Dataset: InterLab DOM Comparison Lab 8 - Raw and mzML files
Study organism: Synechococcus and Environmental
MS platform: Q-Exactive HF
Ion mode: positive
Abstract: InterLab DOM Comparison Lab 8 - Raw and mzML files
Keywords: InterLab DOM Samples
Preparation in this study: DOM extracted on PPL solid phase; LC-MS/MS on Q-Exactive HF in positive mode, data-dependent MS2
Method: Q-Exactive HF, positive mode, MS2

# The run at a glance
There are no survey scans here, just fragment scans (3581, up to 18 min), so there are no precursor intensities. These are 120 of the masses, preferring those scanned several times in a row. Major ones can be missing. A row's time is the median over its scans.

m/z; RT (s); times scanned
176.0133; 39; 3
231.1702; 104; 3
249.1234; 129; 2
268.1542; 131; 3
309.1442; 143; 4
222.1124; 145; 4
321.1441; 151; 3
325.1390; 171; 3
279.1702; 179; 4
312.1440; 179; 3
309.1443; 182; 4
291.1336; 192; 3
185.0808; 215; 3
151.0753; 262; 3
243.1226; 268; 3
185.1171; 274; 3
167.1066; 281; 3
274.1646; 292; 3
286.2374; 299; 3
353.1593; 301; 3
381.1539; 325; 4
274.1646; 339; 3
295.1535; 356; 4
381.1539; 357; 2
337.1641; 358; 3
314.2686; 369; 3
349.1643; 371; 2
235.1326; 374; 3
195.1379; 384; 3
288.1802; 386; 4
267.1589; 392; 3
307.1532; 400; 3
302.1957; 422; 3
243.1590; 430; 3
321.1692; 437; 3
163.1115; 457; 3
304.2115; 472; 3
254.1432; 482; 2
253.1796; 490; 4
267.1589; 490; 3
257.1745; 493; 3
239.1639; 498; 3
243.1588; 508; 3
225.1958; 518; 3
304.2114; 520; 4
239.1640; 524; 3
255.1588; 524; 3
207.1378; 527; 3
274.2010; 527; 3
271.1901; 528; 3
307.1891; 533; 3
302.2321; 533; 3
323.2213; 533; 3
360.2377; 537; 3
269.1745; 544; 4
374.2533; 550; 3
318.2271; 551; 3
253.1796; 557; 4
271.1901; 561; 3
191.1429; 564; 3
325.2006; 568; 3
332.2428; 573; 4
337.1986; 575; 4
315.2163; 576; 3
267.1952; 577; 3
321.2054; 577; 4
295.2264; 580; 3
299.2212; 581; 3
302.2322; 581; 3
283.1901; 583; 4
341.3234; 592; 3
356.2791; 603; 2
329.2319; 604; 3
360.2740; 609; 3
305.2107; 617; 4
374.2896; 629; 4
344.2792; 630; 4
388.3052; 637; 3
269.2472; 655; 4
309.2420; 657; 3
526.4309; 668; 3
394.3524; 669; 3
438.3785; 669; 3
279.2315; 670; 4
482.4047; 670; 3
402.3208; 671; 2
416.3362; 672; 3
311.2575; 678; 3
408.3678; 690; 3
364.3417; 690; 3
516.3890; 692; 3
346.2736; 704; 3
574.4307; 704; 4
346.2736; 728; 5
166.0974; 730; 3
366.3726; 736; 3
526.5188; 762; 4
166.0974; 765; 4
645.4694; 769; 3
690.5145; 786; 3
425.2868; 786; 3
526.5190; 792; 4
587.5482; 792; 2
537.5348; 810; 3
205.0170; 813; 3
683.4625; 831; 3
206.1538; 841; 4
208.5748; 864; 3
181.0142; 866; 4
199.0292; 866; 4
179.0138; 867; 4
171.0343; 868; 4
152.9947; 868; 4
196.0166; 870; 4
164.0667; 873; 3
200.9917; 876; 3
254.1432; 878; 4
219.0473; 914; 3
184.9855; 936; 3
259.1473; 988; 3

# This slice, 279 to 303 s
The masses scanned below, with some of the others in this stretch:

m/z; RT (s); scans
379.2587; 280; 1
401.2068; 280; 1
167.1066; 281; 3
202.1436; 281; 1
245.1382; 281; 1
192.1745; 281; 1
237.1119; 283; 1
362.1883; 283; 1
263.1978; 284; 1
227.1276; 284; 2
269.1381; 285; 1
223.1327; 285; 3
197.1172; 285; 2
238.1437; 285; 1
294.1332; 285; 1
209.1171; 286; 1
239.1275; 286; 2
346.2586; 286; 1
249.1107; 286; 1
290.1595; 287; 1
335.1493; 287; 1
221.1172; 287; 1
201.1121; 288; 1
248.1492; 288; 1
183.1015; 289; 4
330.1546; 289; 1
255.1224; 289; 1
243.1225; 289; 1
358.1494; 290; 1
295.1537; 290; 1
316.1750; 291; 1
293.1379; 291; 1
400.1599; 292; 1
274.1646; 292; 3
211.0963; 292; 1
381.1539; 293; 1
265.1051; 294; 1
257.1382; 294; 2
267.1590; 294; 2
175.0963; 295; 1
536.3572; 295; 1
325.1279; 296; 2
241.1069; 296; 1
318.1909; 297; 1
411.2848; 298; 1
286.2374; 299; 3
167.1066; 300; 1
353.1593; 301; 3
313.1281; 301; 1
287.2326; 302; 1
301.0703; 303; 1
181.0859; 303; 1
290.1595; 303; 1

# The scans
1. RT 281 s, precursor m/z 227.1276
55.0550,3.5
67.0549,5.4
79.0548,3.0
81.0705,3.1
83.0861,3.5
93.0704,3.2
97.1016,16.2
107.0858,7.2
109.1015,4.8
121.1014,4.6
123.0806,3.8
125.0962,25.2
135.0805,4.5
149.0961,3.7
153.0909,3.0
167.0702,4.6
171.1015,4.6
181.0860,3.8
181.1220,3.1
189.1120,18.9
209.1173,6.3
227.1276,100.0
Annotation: Ion formula C12H19O4+; adduct and structure open.
Annotated peaks:
55.0550: C4H7+ (loss of C8H12O4)
67.0549: C5H7+ (loss of C7H12O4)
79.0548: C6H7+ (loss of C6H12O4)
81.0705: C6H9+ (loss of C6H10O4)
83.0861: C6H11+ (loss of C6H8O4)
93.0704: C7H9+ (loss of C5H10O4)
97.1016: C7H13+ (loss of C5H6O4)
107.0858: C8H11+ (loss of C4H8O4)
109.1015: C8H13+ (loss of C4H6O4)
121.1014: C9H13+ (loss of C3H6O4)
123.0806: C8H11O+ (loss of C4H8O3)
125.0962: C8H13O+ (loss of C4H6O3)
135.0805: C9H11O+ (loss of C3H8O3)
149.0961: C10H13O+ (loss of C2H6O3)
153.0909: C9H13O2+ (loss of C3H6O2)
167.0702: C9H11O3+ (loss of C3H8O)
171.1015: C9H15O3+ (loss of C3H4O)
181.0860: C10H13O3+ (loss of C2H6O)
181.1220: C11H17O2+ (loss of CH2O2)
189.1120: C9H17O4+ (loss of C3H2)
209.1173: C12H17O3+ (loss of H2O)
227.1276: C12H19O4+ (precursor)

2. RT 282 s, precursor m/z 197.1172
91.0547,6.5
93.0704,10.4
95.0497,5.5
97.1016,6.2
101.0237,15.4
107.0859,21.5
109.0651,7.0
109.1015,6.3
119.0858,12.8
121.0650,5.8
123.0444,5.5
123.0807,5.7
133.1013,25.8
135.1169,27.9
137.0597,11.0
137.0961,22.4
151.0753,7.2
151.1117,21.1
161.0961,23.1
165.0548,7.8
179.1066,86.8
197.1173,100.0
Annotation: Ion formula C11H17O3+; adduct and structure open. Class: Benzofurans.
Annotated peaks:
91.0547: C7H7+ (loss of C4H10O3)
93.0704: C7H9+ (loss of C4H8O3)
95.0497: C6H7O+ (loss of C5H10O2)
97.1016: C7H13+ (loss of C4H4O3)
101.0237: C4H5O3+ (loss of C7H12)
107.0859: C8H11+ (loss of C3H6O3)
109.0651: C7H9O+ (loss of C4H8O2)
109.1015: C8H13+ (loss of C3H4O3)
119.0858: C9H11+ (loss of C2H6O3)
121.0650: C8H9O+ (loss of C3H8O2)
123.0444: C7H7O2+ (loss of C4H10O)
123.0807: C8H11O+ (loss of C3H6O2)
133.1013: C10H13+ (loss of CH2O2 + H2O)
135.1169: C10H15+ (loss of CH2O3)
137.0597: C8H9O2+ (loss of C3H8O)
137.0961: C9H13O+ (loss of C2H4O2)
151.0753: C9H11O2+ (loss of C2H6O)
151.1117: C10H15O+ (loss of CH2O2)
161.0961: C11H13O+ (loss of 2 H2O)
179.1066: C11H15O2+ (loss of H2O)
197.1173: C11H17O3+ (precursor)

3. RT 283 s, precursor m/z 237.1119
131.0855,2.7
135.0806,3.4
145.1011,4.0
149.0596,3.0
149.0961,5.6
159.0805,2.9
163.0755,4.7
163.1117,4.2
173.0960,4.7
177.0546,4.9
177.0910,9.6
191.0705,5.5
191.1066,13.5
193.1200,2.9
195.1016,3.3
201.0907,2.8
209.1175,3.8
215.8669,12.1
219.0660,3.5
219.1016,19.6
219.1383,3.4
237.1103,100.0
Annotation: Losses from the precursor: H2O to 219.1016, CH2O2 to 191.1066, C2H6O to 191.0705, C2H4O2 to 177.0910. By mass alone: 163.1117 C11H15O+, 149.0961 C10H13O+, 145.1011 C11H13+, 135.0806 C9H11O+, 131.0855 C10H11+. Formula: undetermined. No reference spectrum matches.

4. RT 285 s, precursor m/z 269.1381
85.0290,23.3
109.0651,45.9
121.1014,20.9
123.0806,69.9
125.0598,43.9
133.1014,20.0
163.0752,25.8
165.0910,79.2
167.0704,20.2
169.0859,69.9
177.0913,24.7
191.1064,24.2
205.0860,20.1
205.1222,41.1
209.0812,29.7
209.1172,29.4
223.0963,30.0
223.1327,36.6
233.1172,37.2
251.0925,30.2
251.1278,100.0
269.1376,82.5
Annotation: Ion formula C14H21O5+; adduct and structure open.
Annotated peaks:
85.0290: C4H5O2+ (loss of C10H16O3)
109.0651: C7H9O+ (loss of C7H12O4)
121.1014: C9H13+ (loss of C5H8O5)
123.0806: C8H11O+ (loss of C6H10O4)
125.0598: C7H9O2+ (loss of C7H12O3)
133.1014: C10H13+ (loss of C4H8O5)
163.0752: C10H11O2+ (loss of C4H10O3)
165.0910: C10H13O2+ (loss of C4H8O3)
167.0704: C9H11O3+ (loss of C5H10O2)
169.0859: C9H13O3+ (loss of C5H8O2)
177.0913: C11H13O2+ (loss of C3H8O3)
191.1064: C12H15O2+ (loss of C2H6O3)
205.0860: C12H13O3+
205.1222: C13H17O2+ (loss of CH2O2 + H2O)
209.0812: C11H13O4+ (loss of C3H8O)
209.1172: C12H17O3+ (loss of C2H4O2)
223.0963: C12H15O4+ (loss of C2H6O)
223.1327: C13H19O3+ (loss of CH2O2)
233.1172: C14H17O3+ (loss of 2 H2O)
251.1278: C14H19O4+ (loss of H2O)
269.1376: C14H21O5+ (precursor)

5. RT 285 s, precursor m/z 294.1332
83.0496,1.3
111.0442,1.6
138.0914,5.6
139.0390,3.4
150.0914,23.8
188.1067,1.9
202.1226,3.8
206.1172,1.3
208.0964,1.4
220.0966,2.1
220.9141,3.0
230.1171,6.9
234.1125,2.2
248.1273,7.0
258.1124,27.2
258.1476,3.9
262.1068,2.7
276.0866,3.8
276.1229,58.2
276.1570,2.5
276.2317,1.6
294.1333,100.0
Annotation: Ion C15H20NO5+, likely [M+H]+ of C15H19NO5; structure open.
Annotated peaks:
138.0914: C8H12NO+ (loss of C7H8O4)
139.0390: C7H7O3+ (loss of C8H13NO2)
150.0914: C9H12NO+ (loss of C6H8O4)
202.1226: C13H16NO+ (loss of C2H4O4)
230.1171: C14H16NO2+ (loss of CH2O2 + H2O)
258.1124: C15H16NO3+ (loss of 2 H2O)
262.1068: C14H16NO4+ (loss of CH4O)
276.1229: C15H18NO4+ (loss of H2O)
294.1333: C15H20NO5+ (precursor)

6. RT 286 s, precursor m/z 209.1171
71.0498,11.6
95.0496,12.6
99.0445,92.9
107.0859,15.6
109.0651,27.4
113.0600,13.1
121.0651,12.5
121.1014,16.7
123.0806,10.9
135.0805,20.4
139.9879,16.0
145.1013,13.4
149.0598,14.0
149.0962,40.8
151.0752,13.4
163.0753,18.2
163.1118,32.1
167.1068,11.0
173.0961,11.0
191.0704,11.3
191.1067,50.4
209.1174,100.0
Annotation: Ion formula C12H17O3+; adduct and structure open.
Annotated peaks:
71.0498: C4H7O+ (loss of C8H10O2)
95.0496: C6H7O+ (loss of C6H10O2)
99.0445: C5H7O2+ (loss of C7H10O)
107.0859: C8H11+ (loss of C4H6O3)
109.0651: C7H9O+ (loss of C5H8O2)
113.0600: C6H9O2+ (loss of C6H8O)
121.0651: C8H9O+ (loss of C4H8O2)
121.1014: C9H13+ (loss of C3H4O3)
123.0806: C8H11O+ (loss of C4H6O2)
135.0805: C9H11O+ (loss of C3H6O2)
145.1013: C11H13+ (loss of CH2O2 + H2O)
149.0598: C9H9O2+ (loss of C3H8O)
149.0962: C10H13O+ (loss of C2H4O2)
151.0752: C9H11O2+ (loss of C3H6O)
163.0753: C10H11O2+ (loss of C2H6O)
163.1118: C11H15O+ (loss of CH2O2)
167.1068: C10H15O2+ (loss of C2H2O)
173.0961: C12H13O+ (loss of 2 H2O)
191.1067: C12H15O2+ (loss of H2O)
209.1174: C12H17O3+ (precursor)

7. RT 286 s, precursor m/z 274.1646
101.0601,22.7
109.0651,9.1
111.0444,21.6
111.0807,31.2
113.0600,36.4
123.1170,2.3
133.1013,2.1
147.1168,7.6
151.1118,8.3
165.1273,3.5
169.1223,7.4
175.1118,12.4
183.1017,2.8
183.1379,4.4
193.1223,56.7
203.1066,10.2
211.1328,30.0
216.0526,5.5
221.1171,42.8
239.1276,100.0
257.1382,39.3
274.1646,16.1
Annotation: Ion formula C13H24NO5+; adduct and structure open.
Annotated peaks:
101.0601: C5H9O2+ (loss of C8H15NO3)
109.0651: C7H9O+ (loss of C6H15NO4)
111.0444: C6H7O2+ (loss of C7H17NO3)
111.0807: C7H11O+ (loss of C6H13NO4)
113.0600: C6H9O2+ (loss of C7H15NO3)
147.1168: C11H15+
151.1118: C10H15O+ (loss of C3H9NO4)
169.1223: C10H17O2+ (loss of C3H7NO3)
175.1118: C12H15O+
183.1379: C11H19O2+ (loss of C2H5NO3)
193.1223: C12H17O2+
203.1066: C13H15O2+
211.1328: C12H19O3+ (loss of CH5NO2)
221.1171: C13H17O3+ (loss of 2 H2O + NH3)
239.1276: C13H19O4+ (loss of H2O + NH3)
257.1382: C13H21O5+ (loss of NH3)
274.1646: C13H24NO5+ (precursor)

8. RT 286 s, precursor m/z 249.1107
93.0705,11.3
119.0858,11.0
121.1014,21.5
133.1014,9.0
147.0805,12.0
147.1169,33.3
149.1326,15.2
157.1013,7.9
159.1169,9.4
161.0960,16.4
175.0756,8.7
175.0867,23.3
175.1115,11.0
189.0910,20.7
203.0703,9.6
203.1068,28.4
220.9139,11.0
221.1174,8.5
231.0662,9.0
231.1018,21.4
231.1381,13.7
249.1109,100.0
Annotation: Losses from the precursor: H2O to 231.1018, CH2O2 to 203.1068, C2H4O2 to 189.0910, C2H2O3 to 175.1115. By mass alone: 161.0960 C11H13O+, 159.1169 C12H15+, 157.1013 C12H13+, 149.1326 C11H17+, 147.1169 C11H15+, 133.1014 C10H13+, 121.1014 C9H13+, 119.0858 C9H11+, 93.0705 C7H9+. Formula: undetermined. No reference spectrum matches.

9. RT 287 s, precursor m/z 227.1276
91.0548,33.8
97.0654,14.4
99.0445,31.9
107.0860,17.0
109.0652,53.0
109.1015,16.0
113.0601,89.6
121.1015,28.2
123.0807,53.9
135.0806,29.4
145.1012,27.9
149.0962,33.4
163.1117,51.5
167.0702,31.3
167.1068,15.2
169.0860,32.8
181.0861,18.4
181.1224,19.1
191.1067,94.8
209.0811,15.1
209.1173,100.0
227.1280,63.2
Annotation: Ion C12H19O4+, likely [M+H]+ of C12H18O4; structure open.
Annotated peaks:
91.0548: C7H7+ (loss of C5H12O4)
97.0654: C6H9O+ (loss of C6H10O3)
99.0445: C5H7O2+ (loss of C7H12O2)
107.0860: C8H11+ (loss of C4H8O4)
109.0652: C7H9O+ (loss of C5H10O3)
109.1015: C8H13+ (loss of C4H6O4)
113.0601: C6H9O2+ (loss of C6H10O2)
121.1015: C9H13+ (loss of C3H6O4)
123.0807: C8H11O+ (loss of C4H8O3)
135.0806: C9H11O+ (loss of C3H8O3)
145.1012: C11H13+
149.0962: C10H13O+ (loss of C2H6O3)
163.1117: C11H15O+ (loss of CH2O2 + H2O)
167.0702: C9H11O3+ (loss of C3H8O)
167.1068: C10H15O2+ (loss of C2H4O2)
169.0860: C9H13O3+ (loss of C3H6O)
181.0861: C10H13O3+ (loss of C2H6O)
181.1224: C11H17O2+ (loss of CH2O2)
191.1067: C12H15O2+ (loss of 2 H2O)
209.1173: C12H17O3+ (loss of H2O)
227.1280: C12H19O4+ (precursor)

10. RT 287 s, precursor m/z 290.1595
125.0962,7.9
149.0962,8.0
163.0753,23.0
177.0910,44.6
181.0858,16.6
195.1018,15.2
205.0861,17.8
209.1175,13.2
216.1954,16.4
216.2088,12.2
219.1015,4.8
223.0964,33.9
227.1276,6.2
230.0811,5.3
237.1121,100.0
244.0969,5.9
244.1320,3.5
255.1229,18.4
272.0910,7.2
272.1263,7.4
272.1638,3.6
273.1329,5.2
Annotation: Ion C13H24NO6+, likely [M+NH4]+ of C13H20O6; structure open.
Annotated peaks:
125.0962: C8H13O+ (loss of C5H11NO5)
149.0962: C10H13O+
163.0753: C10H11O2+
177.0910: C11H13O2+
181.0858: C10H13O3+
195.1018: C11H15O3+
205.0861: C12H13O3+
209.1175: C12H17O3+
219.1015: C13H15O3+
223.0964: C12H15O4+
227.1276: C12H19O4+ (loss of CH5NO2)
237.1121: C13H17O4+ (loss of 2 H2O + NH3)
255.1229: C13H19O5+ (loss of H2O + NH3)
273.1329: C13H21O6+ (loss of NH3)

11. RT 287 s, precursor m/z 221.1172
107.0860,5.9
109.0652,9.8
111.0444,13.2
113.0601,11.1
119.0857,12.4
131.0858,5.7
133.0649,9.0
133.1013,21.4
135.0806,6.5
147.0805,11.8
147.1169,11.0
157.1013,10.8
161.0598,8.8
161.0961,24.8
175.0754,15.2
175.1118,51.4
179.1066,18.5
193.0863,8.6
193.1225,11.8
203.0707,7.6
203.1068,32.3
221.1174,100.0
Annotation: Level 3: related to the [M+H]+ ion of Terrecyclic Acid, C=C1C(=O)CC2C3CCC(C(=O)O)C12CC3(C)C, with -C2H4 (-28.0313 Da). (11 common, 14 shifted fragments) Formula C13H16O3, [M+H]+. The link is tentative.
Annotated peaks:
107.0860: C8H11+ (loss of C5H6O3)
109.0652: C7H9O+ (loss of C6H8O2)
119.0857: C9H11+ (loss of C4H6O3)
131.0858: C10H11+ (loss of C3H6O3)
133.0649: C9H9O+ (loss of C4H8O2)
133.1013: C10H13+ (loss of C3H4O3)
147.0805: C10H11O+ (loss of C3H6O2)
147.1169: C11H15+ (loss of C2H2O3)
157.1013: C12H13+ (loss of CH2O2 + H2O)
161.0961: C11H13O+ (loss of C2H4O2)
175.0754: C11H11O2+ (loss of C2H6O)
175.1118: C12H15O+ (loss of CH2O2)
179.1066: C11H15O2+ (loss of C2H2O)
193.0863: C11H13O3+ (loss of C2H4)
193.1225: C12H17O2+ (loss of CO)
203.1068: C13H15O2+ (loss of H2O)
221.1174: C13H17O3+ (precursor)

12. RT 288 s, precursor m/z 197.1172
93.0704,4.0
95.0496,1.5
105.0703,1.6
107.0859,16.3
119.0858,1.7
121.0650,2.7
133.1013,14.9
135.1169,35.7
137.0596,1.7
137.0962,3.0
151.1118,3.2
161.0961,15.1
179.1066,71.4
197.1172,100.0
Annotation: Loliolide, C11H16O3, [M+H]+, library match (level 2). SMILES CC1(C)CC(O)CC2(C)OC(=O)C=C12 No standard was run, so an isomer is possible. Belongs to Benzofurans.
Annotated peaks:
93.0704: C7H9+ (loss of C4H8O3)
95.0496: C6H7O+ (loss of C5H10O2)
105.0703: C8H9+ (loss of C3H8O3)
107.0859: C8H11+ (loss of C3H6O3)
119.0858: C9H11+ (loss of C2H6O3)
121.0650: C8H9O+ (loss of C3H8O2)
133.1013: C10H13+ (loss of CH2O2 + H2O)
135.1169: C10H15+ (loss of CH2O3)
137.0596: C8H9O2+ (loss of C3H8O)
137.0962: C9H13O+ (loss of C2H4O2)
151.1118: C10H15O+ (loss of CH2O2)
161.0961: C11H13O+ (loss of 2 H2O)
179.1066: C11H15O2+ (loss of H2O)
197.1172: C11H17O3+ (precursor)

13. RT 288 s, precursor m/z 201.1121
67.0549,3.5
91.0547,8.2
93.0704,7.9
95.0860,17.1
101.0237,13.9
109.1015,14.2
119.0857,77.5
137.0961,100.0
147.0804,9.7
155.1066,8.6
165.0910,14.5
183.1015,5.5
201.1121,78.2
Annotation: Ion formula C10H17O4+; adduct and structure open.
Annotated peaks:
91.0547: C7H7+
93.0704: C7H9+ (loss of C3H8O4)
95.0860: C7H11+ (loss of C3H6O4)
101.0237: C4H5O3+ (loss of C6H12O)
109.1015: C8H13+ (loss of C2H4O4)
119.0857: C9H11+
137.0961: C9H13O+ (loss of CH2O2 + H2O)
147.0804: C10H11O+ (loss of 3 H2O)
155.1066: C9H15O2+ (loss of CH2O2)
165.0910: C10H13O2+ (loss of 2 H2O)
183.1015: C10H15O3+ (loss of H2O)
201.1121: C10H17O4+ (precursor)

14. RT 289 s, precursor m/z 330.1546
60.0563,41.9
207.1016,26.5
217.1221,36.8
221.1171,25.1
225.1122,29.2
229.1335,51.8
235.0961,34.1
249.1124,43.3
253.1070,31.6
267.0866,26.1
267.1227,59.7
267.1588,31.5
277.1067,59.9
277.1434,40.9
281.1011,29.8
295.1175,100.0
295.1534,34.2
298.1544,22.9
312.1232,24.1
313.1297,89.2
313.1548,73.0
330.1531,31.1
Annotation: Ion formula C15H24NO7+; adduct and structure open.
Annotated peaks:
207.1016: C12H15O3+ (loss of C3H9NO4)
217.1221: C14H17O2+
221.1171: C13H17O3+ (loss of C2H7NO4)
225.1122: C12H17O4+ (loss of C3H7NO3)
235.0961: C13H15O4+
249.1124: C14H17O4+
253.1070: C13H17O5+ (loss of C2H7NO2)
267.0866: C13H15O6+
267.1227: C14H19O5+ (loss of CH5NO2)
277.1067: C15H17O5+ (loss of 2 H2O + NH3)
295.1175: C15H19O6+ (loss of H2O + NH3)
313.1297: C15H21O7+ (loss of NH3)
330.1531: C15H24NO7+ (precursor)

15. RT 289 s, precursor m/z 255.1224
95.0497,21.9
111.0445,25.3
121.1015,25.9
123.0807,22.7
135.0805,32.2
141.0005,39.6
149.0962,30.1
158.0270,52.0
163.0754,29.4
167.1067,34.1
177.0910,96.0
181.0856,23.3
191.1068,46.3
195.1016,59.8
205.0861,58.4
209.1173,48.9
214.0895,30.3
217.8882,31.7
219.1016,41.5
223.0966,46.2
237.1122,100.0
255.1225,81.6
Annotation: Ion formula C13H19O5+; adduct and structure open.
Annotated peaks:
95.0497: C6H7O+ (loss of C7H12O4)
111.0445: C6H7O2+ (loss of C7H12O3)
121.1015: C9H13+ (loss of C4H6O5)
123.0807: C8H11O+ (loss of C5H8O4)
135.0805: C9H11O+ (loss of C4H8O4)
149.0962: C10H13O+ (loss of C3H6O4)
163.0754: C10H11O2+ (loss of C3H8O3)
167.1067: C10H15O2+ (loss of C3H4O3)
177.0910: C11H13O2+ (loss of C2H6O3)
181.0856: C10H13O3+ (loss of C3H6O2)
191.1068: C12H15O2+ (loss of CH2O2 + H2O)
195.1016: C11H15O3+ (loss of C2H4O2)
205.0861: C12H13O3+
209.1173: C12H17O3+ (loss of CH2O2)
219.1016: C13H15O3+ (loss of 2 H2O)
223.0966: C12H15O4+ (loss of CH4O)
237.1122: C13H17O4+ (loss of H2O)
255.1225: C13H19O5+ (precursor)

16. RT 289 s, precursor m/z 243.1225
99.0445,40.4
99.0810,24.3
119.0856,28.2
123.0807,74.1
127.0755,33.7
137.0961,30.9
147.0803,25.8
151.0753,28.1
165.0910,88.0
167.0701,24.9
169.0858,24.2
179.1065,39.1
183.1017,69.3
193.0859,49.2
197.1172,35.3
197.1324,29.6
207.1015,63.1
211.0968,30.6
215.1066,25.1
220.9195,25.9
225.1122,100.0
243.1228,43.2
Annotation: Ion C12H19O5+, likely [M+H]+ of C12H18O5; structure open.
Annotated peaks:
99.0445: C5H7O2+ (loss of C7H12O3)
99.0810: C6H11O+ (loss of C6H8O4)
119.0856: C9H11+ (loss of C3H8O5)
123.0807: C8H11O+ (loss of C4H8O4)
127.0755: C7H11O2+ (loss of C5H8O3)
137.0961: C9H13O+ (loss of C3H6O4)
147.0803: C10H11O+
151.0753: C9H11O2+ (loss of C3H8O3)
165.0910: C10H13O2+ (loss of C2H6O3)
167.0701: C9H11O3+ (loss of C3H8O2)
169.0858: C9H13O3+ (loss of C3H6O2)
179.1065: C11H15O2+ (loss of CH2O2 + H2O)
183.1017: C10H15O3+ (loss of C2H4O2)
193.0859: C11H13O3+
197.1172: C11H17O3+ (loss of CH2O2)
207.1015: C12H15O3+ (loss of 2 H2O)
211.0968: C11H15O4+ (loss of CH4O)
225.1122: C12H17O4+ (loss of H2O)
243.1228: C12H19O5+ (precursor)

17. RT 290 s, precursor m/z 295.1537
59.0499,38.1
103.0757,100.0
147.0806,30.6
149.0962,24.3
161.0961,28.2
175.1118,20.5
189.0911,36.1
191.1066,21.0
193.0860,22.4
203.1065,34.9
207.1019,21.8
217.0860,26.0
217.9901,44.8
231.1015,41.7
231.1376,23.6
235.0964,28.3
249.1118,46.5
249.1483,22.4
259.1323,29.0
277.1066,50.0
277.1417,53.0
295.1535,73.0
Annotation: Ion formula C16H23O5+; adduct and structure open.
Annotated peaks:
59.0499: C3H7O+
103.0757: C5H11O2+ (loss of C11H12O3)
147.0806: C10H11O+ (loss of C6H12O4)
149.0962: C10H13O+ (loss of C6H10O4)
161.0961: C11H13O+ (loss of C5H10O4)
175.1118: C12H15O+ (loss of C4H8O4)
189.0911: C12H13O2+ (loss of C4H10O3)
191.1066: C12H15O2+ (loss of C4H8O3)
193.0860: C11H13O3+ (loss of C5H10O2)
203.1065: C13H15O2+ (loss of C3H8O3)
207.1019: C12H15O3+ (loss of C4H8O2)
217.0860: C13H13O3+
231.1015: C14H15O3+
231.1376: C15H19O2+ (loss of CH2O2 + H2O)
235.0964: C13H15O4+ (loss of C3H8O)
249.1118: C14H17O4+ (loss of C2H6O)
249.1483: C15H21O3+ (loss of CH2O2)
295.1535: C16H23O5+ (precursor)

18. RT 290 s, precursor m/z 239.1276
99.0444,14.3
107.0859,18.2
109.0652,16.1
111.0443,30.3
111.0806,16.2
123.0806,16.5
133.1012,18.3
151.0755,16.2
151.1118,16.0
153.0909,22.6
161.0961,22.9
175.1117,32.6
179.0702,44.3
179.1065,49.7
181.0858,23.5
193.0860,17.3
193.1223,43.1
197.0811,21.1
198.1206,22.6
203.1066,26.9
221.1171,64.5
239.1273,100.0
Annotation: Ion formula C13H19O4+; adduct and structure open.
Annotated peaks:
99.0444: C5H7O2+ (loss of C8H12O2)
107.0859: C8H11+ (loss of C5H8O4)
109.0652: C7H9O+ (loss of C6H10O3)
111.0443: C6H7O2+ (loss of C7H12O2)
111.0806: C7H11O+ (loss of C6H8O3)
123.0806: C8H11O+ (loss of C5H8O3)
133.1012: C10H13+ (loss of C3H6O4)
151.0755: C9H11O2+ (loss of C4H8O2)
151.1118: C10H15O+ (loss of C3H4O3)
153.0909: C9H13O2+ (loss of C4H6O2)
161.0961: C11H13O+ (loss of C2H6O3)
175.1117: C12H15O+ (loss of CH2O2 + H2O)
179.0702: C10H11O3+ (loss of C3H8O)
179.1065: C11H15O2+ (loss of C2H4O2)
181.0858: C10H13O3+ (loss of C3H6O)
193.0860: C11H13O3+ (loss of C2H6O)
193.1223: C12H17O2+ (loss of CH2O2)
197.0811: C10H13O4+ (loss of C3H6)
203.1066: C13H15O2+ (loss of 2 H2O)
221.1171: C13H17O3+ (loss of H2O)
239.1273: C13H19O4+ (precursor)

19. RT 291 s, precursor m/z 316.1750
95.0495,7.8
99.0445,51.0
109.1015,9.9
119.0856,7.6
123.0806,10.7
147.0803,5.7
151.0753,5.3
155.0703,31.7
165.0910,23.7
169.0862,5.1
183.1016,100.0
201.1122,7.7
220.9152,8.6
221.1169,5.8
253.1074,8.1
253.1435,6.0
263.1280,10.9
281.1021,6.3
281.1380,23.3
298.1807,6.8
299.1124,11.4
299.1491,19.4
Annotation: Ion C15H26NO6+, likely [M+NH4]+ of C15H22O6; structure open.
Annotated peaks:
95.0495: C6H7O+
99.0445: C5H7O2+
109.1015: C8H13+
119.0856: C9H11+ (loss of C6H15NO6)
123.0806: C8H11O+ (loss of C7H15NO5)
147.0803: C10H11O+
151.0753: C9H11O2+ (loss of C6H15NO4)
155.0703: C8H11O3+ (loss of C7H15NO3)
165.0910: C10H13O2+ (loss of C5H13NO4)
169.0862: C9H13O3+ (loss of C6H13NO3)
183.1016: C10H15O3+ (loss of C5H11NO3)
201.1122: C10H17O4+ (loss of C5H9NO2)
221.1169: C13H17O3+
253.1074: C13H17O5+
253.1435: C14H21O4+ (loss of CH5NO2)
263.1280: C15H19O4+ (loss of 2 H2O + NH3)
281.1380: C15H21O5+ (loss of H2O + NH3)
299.1491: C15H23O6+ (loss of NH3)

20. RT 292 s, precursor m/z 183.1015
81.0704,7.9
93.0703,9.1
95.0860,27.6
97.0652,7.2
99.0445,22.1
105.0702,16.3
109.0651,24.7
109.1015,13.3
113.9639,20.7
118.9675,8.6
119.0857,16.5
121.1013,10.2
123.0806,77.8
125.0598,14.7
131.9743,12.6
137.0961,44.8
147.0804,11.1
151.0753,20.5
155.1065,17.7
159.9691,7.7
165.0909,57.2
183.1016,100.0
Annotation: Ion formula C10H15O3+; adduct and structure open.
Annotated peaks:
81.0704: C6H9+ (loss of C4H6O3)
93.0703: C7H9+ (loss of C3H6O3)
95.0860: C7H11+ (loss of C3H4O3)
97.0652: C6H9O+ (loss of C4H6O2)
99.0445: C5H7O2+ (loss of C5H8O)
105.0702: C8H9+ (loss of C2H6O3)
109.0651: C7H9O+ (loss of C3H6O2)
109.1015: C8H13+ (loss of C2H2O3)
119.0857: C9H11+ (loss of CH2O2 + H2O)
121.1013: C9H13+ (loss of CH2O3)
123.0806: C8H11O+ (loss of C2H4O2)
125.0598: C7H9O2+ (loss of C3H6O)
137.0961: C9H13O+ (loss of CH2O2)
147.0804: C10H11O+ (loss of 2 H2O)
151.0753: C9H11O2+ (loss of CH4O)
155.1065: C9H15O2+ (loss of CO)
165.0909: C10H13O2+ (loss of H2O)
183.1016: C10H15O3+ (precursor)

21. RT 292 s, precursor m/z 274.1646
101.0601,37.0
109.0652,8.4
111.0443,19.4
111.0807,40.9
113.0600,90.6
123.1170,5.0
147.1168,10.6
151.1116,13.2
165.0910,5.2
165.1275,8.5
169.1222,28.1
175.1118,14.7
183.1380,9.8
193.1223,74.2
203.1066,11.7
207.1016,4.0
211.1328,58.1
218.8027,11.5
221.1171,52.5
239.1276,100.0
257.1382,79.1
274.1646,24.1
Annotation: Ion formula C13H24NO5+; adduct and structure open.
Annotated peaks:
101.0601: C5H9O2+ (loss of C8H15NO3)
109.0652: C7H9O+ (loss of C6H15NO4)
111.0443: C6H7O2+ (loss of C7H17NO3)
111.0807: C7H11O+ (loss of C6H13NO4)
113.0600: C6H9O2+ (loss of C7H15NO3)
123.1170: C9H15+ (loss of C4H9NO5)
147.1168: C11H15+
151.1116: C10H15O+ (loss of C3H9NO4)
165.0910: C10H13O2+
165.1275: C11H17O+ (loss of C2H7NO4)
169.1222: C10H17O2+ (loss of C3H7NO3)
175.1118: C12H15O+
183.1380: C11H19O2+ (loss of C2H5NO3)
193.1223: C12H17O2+
203.1066: C13H15O2+
211.1328: C12H19O3+ (loss of CH5NO2)
221.1171: C13H17O3+ (loss of 2 H2O + NH3)
239.1276: C13H19O4+ (loss of H2O + NH3)
257.1382: C13H21O5+ (loss of NH3)
274.1646: C13H24NO5+ (precursor)

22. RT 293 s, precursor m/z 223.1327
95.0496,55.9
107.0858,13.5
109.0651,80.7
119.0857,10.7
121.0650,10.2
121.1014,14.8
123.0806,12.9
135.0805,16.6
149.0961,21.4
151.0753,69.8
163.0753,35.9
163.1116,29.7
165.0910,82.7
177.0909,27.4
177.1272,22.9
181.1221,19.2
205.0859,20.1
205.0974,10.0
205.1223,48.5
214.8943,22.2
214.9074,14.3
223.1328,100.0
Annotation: Ion formula C13H19O3+; adduct and structure open.
Annotated peaks:
95.0496: C6H7O+ (loss of C7H12O2)
107.0858: C8H11+ (loss of C5H8O3)
109.0651: C7H9O+ (loss of C6H10O2)
119.0857: C9H11+ (loss of C4H8O3)
121.0650: C8H9O+ (loss of C5H10O2)
121.1014: C9H13+ (loss of C4H6O3)
123.0806: C8H11O+ (loss of C5H8O2)
135.0805: C9H11O+ (loss of C4H8O2)
149.0961: C10H13O+ (loss of C3H6O2)
151.0753: C9H11O2+ (loss of C4H8O)
163.0753: C10H11O2+ (loss of C3H8O)
163.1116: C11H15O+ (loss of C2H4O2)
165.0910: C10H13O2+ (loss of C3H6O)
177.0909: C11H13O2+ (loss of C2H6O)
177.1272: C12H17O+ (loss of CH2O2)
181.1221: C11H17O2+ (loss of C2H2O)
205.1223: C13H17O2+ (loss of H2O)
223.1328: C13H19O3+ (precursor)

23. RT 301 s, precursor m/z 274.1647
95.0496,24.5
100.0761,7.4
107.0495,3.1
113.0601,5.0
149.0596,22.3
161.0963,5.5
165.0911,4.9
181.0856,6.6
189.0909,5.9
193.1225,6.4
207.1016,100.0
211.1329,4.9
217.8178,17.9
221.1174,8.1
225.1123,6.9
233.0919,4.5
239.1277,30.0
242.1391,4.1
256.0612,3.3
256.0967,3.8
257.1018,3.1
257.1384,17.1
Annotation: Ion formula C13H24NO5+; adduct and structure open.
Annotated peaks:
95.0496: C6H7O+ (loss of C7H17NO4)
113.0601: C6H9O2+ (loss of C7H15NO3)
149.0596: C9H9O2+
161.0963: C11H13O+
165.0911: C10H13O2+
181.0856: C10H13O3+
189.0909: C12H13O2+
193.1225: C12H17O2+
207.1016: C12H15O3+
211.1329: C12H19O3+ (loss of CH5NO2)
221.1174: C13H17O3+ (loss of 2 H2O + NH3)
225.1123: C12H17O4+
239.1277: C13H19O4+ (loss of H2O + NH3)
242.1391: C12H20NO4+ (loss of CH4O)
257.1384: C13H21O5+ (loss of NH3)

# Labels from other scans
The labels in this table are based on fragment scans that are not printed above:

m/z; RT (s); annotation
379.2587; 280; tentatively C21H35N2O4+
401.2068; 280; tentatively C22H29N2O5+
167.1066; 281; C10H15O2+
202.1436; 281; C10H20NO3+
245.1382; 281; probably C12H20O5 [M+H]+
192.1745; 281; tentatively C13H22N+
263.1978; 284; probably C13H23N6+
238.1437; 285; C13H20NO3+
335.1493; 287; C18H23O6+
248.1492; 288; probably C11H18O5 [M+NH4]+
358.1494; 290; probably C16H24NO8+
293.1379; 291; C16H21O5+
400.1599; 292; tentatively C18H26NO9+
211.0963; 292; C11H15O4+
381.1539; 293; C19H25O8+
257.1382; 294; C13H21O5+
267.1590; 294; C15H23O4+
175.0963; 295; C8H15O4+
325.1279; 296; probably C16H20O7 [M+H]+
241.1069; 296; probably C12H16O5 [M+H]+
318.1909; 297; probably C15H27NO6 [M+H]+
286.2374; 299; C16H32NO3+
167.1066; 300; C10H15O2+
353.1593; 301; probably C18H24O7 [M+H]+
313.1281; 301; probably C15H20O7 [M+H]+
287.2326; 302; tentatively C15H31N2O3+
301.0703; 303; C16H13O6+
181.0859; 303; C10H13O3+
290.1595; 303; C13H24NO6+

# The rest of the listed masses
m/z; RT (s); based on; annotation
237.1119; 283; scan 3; unknown
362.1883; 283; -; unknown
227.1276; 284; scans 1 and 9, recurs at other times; probably C12H18O4 [M+H]+ (perhaps background, or a peak's tail)
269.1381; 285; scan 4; C14H21O5+
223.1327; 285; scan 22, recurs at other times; C13H19O3+ (perhaps background, or a peak's tail)
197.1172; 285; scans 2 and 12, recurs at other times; putatively Loliolide, C11H16O3 [M+H]+ (perhaps background, or a peak's tail)
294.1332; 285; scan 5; probably C15H19NO5 [M+H]+
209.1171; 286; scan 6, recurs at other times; C12H17O3+ (perhaps background, or a peak's tail)
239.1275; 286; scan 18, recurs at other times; C13H19O4+ (perhaps background, or a peak's tail)
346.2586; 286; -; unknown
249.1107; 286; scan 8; unknown
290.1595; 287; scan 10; probably C13H20O6 [M+NH4]+
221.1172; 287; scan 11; probably C13H16O3 [M+H]+
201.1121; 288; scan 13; C10H17O4+
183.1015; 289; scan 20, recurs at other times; C10H15O3+ (perhaps background, or a peak's tail)
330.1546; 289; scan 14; C15H24NO7+
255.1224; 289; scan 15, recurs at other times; C13H19O5+ (perhaps background, or a peak's tail)
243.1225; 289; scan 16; probably C12H18O5 [M+H]+
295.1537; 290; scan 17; C16H23O5+
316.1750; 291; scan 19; probably C15H22O6 [M+NH4]+
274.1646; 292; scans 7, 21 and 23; C13H24NO5+
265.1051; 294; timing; probably [M+Na]+ of the molecule that gives 243.1225 (C12H18O5)
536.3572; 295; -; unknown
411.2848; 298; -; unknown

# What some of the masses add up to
- At 289 s, 2 masses probably come from one molecule, C12H18O5: 243.1225 [M+H]+ and 265.1051 [M+Na]+.